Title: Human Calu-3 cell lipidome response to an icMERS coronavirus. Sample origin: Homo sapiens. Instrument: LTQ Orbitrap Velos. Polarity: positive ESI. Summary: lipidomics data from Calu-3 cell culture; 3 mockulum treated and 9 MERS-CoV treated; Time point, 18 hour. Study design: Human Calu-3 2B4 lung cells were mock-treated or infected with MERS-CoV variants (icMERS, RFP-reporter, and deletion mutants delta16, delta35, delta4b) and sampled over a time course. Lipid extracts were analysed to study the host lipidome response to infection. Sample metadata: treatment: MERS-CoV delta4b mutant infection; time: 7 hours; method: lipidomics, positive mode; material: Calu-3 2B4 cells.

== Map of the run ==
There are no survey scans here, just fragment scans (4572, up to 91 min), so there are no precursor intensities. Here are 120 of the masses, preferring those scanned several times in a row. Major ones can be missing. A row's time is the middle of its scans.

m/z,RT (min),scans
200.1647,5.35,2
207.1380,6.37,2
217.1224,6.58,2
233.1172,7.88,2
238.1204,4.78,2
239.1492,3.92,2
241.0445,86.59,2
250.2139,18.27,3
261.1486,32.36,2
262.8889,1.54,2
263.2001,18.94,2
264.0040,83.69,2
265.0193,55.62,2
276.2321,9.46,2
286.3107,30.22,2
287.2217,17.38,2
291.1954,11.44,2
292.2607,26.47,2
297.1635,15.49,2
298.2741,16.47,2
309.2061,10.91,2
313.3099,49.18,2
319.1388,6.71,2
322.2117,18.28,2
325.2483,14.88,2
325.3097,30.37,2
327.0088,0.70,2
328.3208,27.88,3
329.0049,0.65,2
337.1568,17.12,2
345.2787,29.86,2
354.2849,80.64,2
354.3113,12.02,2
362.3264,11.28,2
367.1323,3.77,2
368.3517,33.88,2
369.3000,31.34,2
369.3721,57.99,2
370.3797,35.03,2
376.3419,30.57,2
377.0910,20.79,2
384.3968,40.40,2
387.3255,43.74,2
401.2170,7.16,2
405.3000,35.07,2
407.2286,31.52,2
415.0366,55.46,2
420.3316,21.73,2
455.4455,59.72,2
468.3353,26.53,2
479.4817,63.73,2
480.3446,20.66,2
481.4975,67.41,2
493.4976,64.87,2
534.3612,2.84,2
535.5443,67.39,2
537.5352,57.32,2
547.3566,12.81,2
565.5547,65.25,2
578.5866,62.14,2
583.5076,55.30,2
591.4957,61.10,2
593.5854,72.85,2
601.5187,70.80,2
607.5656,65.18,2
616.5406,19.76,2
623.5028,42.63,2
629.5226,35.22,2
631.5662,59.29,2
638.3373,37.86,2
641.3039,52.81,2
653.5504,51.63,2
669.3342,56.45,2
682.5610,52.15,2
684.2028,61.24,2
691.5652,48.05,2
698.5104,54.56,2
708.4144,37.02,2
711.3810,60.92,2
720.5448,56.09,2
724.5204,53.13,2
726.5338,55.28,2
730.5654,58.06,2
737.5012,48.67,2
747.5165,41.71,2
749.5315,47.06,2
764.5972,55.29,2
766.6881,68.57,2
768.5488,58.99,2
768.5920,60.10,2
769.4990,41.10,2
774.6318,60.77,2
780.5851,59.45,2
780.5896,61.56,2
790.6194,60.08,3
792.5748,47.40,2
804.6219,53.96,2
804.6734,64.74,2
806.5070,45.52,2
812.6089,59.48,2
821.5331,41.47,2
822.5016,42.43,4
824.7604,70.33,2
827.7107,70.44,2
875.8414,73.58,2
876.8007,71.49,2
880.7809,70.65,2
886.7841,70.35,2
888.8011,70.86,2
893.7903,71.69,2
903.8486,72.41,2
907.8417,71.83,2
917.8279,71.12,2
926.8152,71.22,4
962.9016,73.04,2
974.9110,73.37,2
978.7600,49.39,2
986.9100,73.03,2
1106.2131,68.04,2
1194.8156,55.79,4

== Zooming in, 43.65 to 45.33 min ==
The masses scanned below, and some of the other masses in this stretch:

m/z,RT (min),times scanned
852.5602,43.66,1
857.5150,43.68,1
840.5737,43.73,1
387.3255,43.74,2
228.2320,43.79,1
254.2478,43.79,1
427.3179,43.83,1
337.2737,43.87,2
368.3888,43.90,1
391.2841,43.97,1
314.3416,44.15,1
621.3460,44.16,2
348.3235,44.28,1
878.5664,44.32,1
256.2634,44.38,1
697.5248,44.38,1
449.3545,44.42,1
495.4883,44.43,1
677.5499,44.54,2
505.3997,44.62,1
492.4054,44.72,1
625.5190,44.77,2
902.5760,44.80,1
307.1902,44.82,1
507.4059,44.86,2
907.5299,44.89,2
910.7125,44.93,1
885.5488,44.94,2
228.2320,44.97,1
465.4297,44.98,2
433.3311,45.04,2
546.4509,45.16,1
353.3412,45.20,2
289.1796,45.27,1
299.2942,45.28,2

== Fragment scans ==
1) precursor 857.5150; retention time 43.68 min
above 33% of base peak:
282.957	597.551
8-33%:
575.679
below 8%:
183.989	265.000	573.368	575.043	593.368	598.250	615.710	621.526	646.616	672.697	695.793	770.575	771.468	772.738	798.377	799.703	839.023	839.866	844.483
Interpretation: Best ion formula, uncertain: C43H79NaO13P+. A better scan would help confirm this.

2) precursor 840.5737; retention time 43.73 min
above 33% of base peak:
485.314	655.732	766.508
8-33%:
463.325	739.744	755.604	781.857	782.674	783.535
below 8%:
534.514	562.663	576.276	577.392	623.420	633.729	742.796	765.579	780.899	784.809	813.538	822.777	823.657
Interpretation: Best ion formula, uncertain: C46H83NO10P+.

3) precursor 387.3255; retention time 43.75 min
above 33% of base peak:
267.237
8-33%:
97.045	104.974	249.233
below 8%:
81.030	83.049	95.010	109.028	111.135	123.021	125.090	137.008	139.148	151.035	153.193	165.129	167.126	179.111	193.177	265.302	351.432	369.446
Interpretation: The ion is C26H43O2+. A better scan would help confirm this. Much of the strong signal is not assigned to this ion.

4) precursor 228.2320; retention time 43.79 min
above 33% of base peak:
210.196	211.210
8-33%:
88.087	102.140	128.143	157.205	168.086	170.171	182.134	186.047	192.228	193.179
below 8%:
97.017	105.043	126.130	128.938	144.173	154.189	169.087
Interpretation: Low-mass fragments fit 128.143 C8H18N+.

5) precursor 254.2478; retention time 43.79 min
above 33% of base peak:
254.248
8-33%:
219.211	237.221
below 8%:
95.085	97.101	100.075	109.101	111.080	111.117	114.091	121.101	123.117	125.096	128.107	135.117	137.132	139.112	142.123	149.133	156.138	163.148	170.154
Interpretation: Tentatively the lipid FA 16:1 amide (C16H31NO, [M+H]+). (p = 0.52).
Peak assignments: m/z 95.085 C7H11+ (C9H21NO lost) | m/z 97.101 C7H13+ (C9H19NO lost) | m/z 100.075 C5H10NO+ (C11H22 lost) | m/z 109.101 C8H13+ (C8H19NO lost) | m/z 111.080 C7H11O+ (C9H21N lost) | m/z 111.117 C8H15+ (C8H17NO lost) | m/z 114.091 C6H12NO+ (C10H20 lost) | m/z 121.101 C9H13+ | m/z 123.117 C9H15+ (C7H17NO lost) | m/z 125.096 C8H13O+ (C8H19N lost) | m/z 128.107 C7H14NO+ (C9H18 lost) | m/z 135.117 C10H15+ | m/z 137.132 C10H17+ (C6H15NO lost) | m/z 139.112 C9H15O+ (C7H17N lost) | m/z 142.123 C8H16NO+ (C8H16 lost) | m/z 156.138 C9H18NO+ (C7H14 lost) | m/z 170.154 C10H20NO+ (C6H12 lost) | m/z 219.211 C16H27+ (H2O + NH3 lost) | m/z 237.221 C16H29O+ (NH3 lost) | m/z 254.248 precursor

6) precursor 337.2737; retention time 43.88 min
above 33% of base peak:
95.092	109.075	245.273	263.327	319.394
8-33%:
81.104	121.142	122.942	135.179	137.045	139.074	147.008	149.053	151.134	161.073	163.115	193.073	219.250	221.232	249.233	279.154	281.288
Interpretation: The ion is C21H37O3+. A better scan would help confirm this. Much of the strong signal is not assigned to this ion.

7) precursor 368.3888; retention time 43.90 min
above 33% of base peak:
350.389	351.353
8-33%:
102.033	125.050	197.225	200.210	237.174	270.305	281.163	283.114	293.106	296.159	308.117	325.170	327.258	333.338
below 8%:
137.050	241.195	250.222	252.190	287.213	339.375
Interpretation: Best ion formula, uncertain: C24H50NO+. A better scan would help confirm this.

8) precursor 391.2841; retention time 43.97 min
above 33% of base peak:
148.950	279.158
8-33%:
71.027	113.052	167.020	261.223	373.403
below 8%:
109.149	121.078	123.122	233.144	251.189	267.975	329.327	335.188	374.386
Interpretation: Best ion formula, uncertain: C24H39O4+. A better scan would help confirm this. Much of the strong signal is not assigned to this ion.

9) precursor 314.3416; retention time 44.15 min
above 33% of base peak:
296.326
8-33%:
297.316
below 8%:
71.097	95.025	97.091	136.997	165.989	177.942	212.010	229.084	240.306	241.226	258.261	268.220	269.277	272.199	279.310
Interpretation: Best ion formula, uncertain: C20H44NO+.

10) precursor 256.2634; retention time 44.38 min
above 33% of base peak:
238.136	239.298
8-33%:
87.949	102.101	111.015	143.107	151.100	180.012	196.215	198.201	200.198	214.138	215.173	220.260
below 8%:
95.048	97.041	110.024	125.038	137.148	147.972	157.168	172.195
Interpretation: Best ion formula, uncertain: C16H34NO+. A better scan would help confirm this. Much of the strong signal is not assigned to this ion.

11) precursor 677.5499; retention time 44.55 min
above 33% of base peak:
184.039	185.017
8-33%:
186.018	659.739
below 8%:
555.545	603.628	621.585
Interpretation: Likely inorganic or metal-containing ion. A better scan would help confirm this. (p = 0.78)

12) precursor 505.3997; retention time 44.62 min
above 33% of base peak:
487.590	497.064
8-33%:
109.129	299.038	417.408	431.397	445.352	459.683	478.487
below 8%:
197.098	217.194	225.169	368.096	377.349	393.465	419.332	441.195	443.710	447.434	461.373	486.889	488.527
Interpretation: Best ion formula, uncertain: C30H53N2O4+. A better scan would help confirm this.

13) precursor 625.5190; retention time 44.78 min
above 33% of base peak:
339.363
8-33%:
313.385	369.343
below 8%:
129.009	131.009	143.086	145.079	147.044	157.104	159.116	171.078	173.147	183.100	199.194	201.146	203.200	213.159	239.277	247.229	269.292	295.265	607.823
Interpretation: Best ion formula, uncertain: C41H69O4+. (p = 0.55).
Peak assignments: m/z 159.116 C12H15+ | m/z 339.363 C23H47O+

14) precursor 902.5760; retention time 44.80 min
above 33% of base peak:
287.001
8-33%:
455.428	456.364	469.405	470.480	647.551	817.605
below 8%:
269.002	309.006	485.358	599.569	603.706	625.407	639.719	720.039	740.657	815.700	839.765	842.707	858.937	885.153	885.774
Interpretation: Best ion formula, uncertain: C47H85NO13P+. This ion alone may not settle the call. (p = 0.68).
Peak assignments: m/z 456.364 C33H46N+ | m/z 469.405 C32H53O2+ | m/z 647.551 C41H76O3P+

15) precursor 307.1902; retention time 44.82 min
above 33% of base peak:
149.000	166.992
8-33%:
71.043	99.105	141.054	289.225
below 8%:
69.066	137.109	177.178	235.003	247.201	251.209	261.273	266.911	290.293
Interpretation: The ion is C18H27O4+. A better scan would help confirm this. Much of the strong signal is not assigned to this ion.

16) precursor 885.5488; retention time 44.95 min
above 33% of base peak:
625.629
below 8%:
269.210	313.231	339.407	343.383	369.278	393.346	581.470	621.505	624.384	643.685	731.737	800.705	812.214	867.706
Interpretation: C47H82O13P+; most likely C47H81O13P as [M+H]+. No structure assigned. (p = 0.92). Class: Glycerophospholipids. A better scan would help confirm this.
Peak assignments: m/z 369.278 C25H37O2+

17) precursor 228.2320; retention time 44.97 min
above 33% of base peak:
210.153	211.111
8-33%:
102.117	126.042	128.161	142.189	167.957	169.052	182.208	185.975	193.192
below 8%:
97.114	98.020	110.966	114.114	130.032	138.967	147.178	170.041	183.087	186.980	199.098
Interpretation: Best ion formula, uncertain: C14H30NO+. A better scan would help confirm this. Much of the strong signal is not assigned to this ion.

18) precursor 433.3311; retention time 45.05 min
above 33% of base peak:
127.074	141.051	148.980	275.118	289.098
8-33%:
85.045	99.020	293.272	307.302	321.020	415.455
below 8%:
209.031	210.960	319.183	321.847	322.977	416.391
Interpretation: Best ion formula, uncertain: C27H45O4+. A better scan would help confirm this. Much of the strong signal is not assigned to this ion.

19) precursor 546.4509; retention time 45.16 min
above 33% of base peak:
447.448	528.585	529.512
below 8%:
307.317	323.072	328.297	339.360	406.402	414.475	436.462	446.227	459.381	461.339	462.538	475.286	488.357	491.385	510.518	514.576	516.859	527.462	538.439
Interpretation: Best ion formula, uncertain: C34H60NO4+. A better scan would help confirm this.

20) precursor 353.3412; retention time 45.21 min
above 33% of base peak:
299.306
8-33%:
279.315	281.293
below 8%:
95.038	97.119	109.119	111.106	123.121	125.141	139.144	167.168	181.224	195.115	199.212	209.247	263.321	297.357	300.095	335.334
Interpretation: Best ion formula, uncertain: C23H45O2+. A better scan would help confirm this.

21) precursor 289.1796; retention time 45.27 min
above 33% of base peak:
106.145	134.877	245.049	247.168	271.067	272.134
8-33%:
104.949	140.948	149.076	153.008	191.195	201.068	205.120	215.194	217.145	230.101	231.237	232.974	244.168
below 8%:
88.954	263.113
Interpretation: Best ion formula, uncertain: C18H25O3+. A better scan would help confirm this. Much of the strong signal is not assigned to this ion.

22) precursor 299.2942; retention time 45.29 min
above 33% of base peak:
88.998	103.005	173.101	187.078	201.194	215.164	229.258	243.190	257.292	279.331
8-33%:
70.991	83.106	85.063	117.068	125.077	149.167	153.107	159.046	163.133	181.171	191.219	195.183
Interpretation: Best ion formula, uncertain: C19H39O2+. Much of the strong signal is not assigned to this ion.

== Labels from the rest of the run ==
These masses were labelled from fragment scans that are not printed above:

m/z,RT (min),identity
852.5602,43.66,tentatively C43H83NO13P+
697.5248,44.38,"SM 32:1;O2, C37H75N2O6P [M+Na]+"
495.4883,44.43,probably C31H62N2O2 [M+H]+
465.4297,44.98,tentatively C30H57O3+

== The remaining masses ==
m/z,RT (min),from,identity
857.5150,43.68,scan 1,tentatively C43H79NaO13P+
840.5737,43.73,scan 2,tentatively C46H83NO10P+
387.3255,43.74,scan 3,probably C26H43O2+ (the spectrum may be mixed)
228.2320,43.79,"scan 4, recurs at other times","unassigned (perhaps background, or a peak's tail)"
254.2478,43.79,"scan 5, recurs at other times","tentatively FA 16:1 amide, C16H31NO [M+H]+ (perhaps background, or a peak's tail)"
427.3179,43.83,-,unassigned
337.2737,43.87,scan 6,probably C21H37O3+ (the spectrum may be mixed)
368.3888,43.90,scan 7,tentatively C24H50NO+
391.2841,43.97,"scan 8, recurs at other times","tentatively C24H39O4+ (the spectrum may be mixed) (perhaps background, or a peak's tail)"
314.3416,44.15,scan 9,tentatively C20H44NO+
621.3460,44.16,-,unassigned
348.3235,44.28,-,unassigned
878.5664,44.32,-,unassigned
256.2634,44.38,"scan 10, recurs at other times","tentatively C16H34NO+ (the spectrum may be mixed) (perhaps background, or a peak's tail)"
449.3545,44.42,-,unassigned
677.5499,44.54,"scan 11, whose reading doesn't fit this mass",unassigned
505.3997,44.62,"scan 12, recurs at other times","tentatively C30H53N2O4+ (perhaps background, or a peak's tail)"
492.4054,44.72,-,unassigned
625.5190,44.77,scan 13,tentatively C41H69O4+
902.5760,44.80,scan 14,tentatively C47H85NO13P+
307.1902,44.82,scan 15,probably C18H27O4+ (the spectrum may be mixed)
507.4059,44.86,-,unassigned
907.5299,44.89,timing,probably [M+Na]+ of the molecule that gives 885.5488 (C47H81O13P)
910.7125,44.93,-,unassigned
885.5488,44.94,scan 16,probably C47H81O13P [M+H]+
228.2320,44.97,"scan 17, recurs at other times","tentatively C14H30NO+ (the spectrum may be mixed) (perhaps background, or a peak's tail)"
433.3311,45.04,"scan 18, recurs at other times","tentatively C27H45O4+ (the spectrum may be mixed) (perhaps background, or a peak's tail)"
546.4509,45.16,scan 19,tentatively C34H60NO4+
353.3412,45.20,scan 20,tentatively C23H45O2+
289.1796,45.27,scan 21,tentatively C18H25O3+ (the spectrum may be mixed)
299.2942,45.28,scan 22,tentatively C19H39O2+ (the spectrum may be mixed)

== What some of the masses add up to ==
- At 44.94 min, 2 masses probably come from one molecule, C47H81O13P: 885.5488 [M+H]+ and 907.5299 [M+Na]+.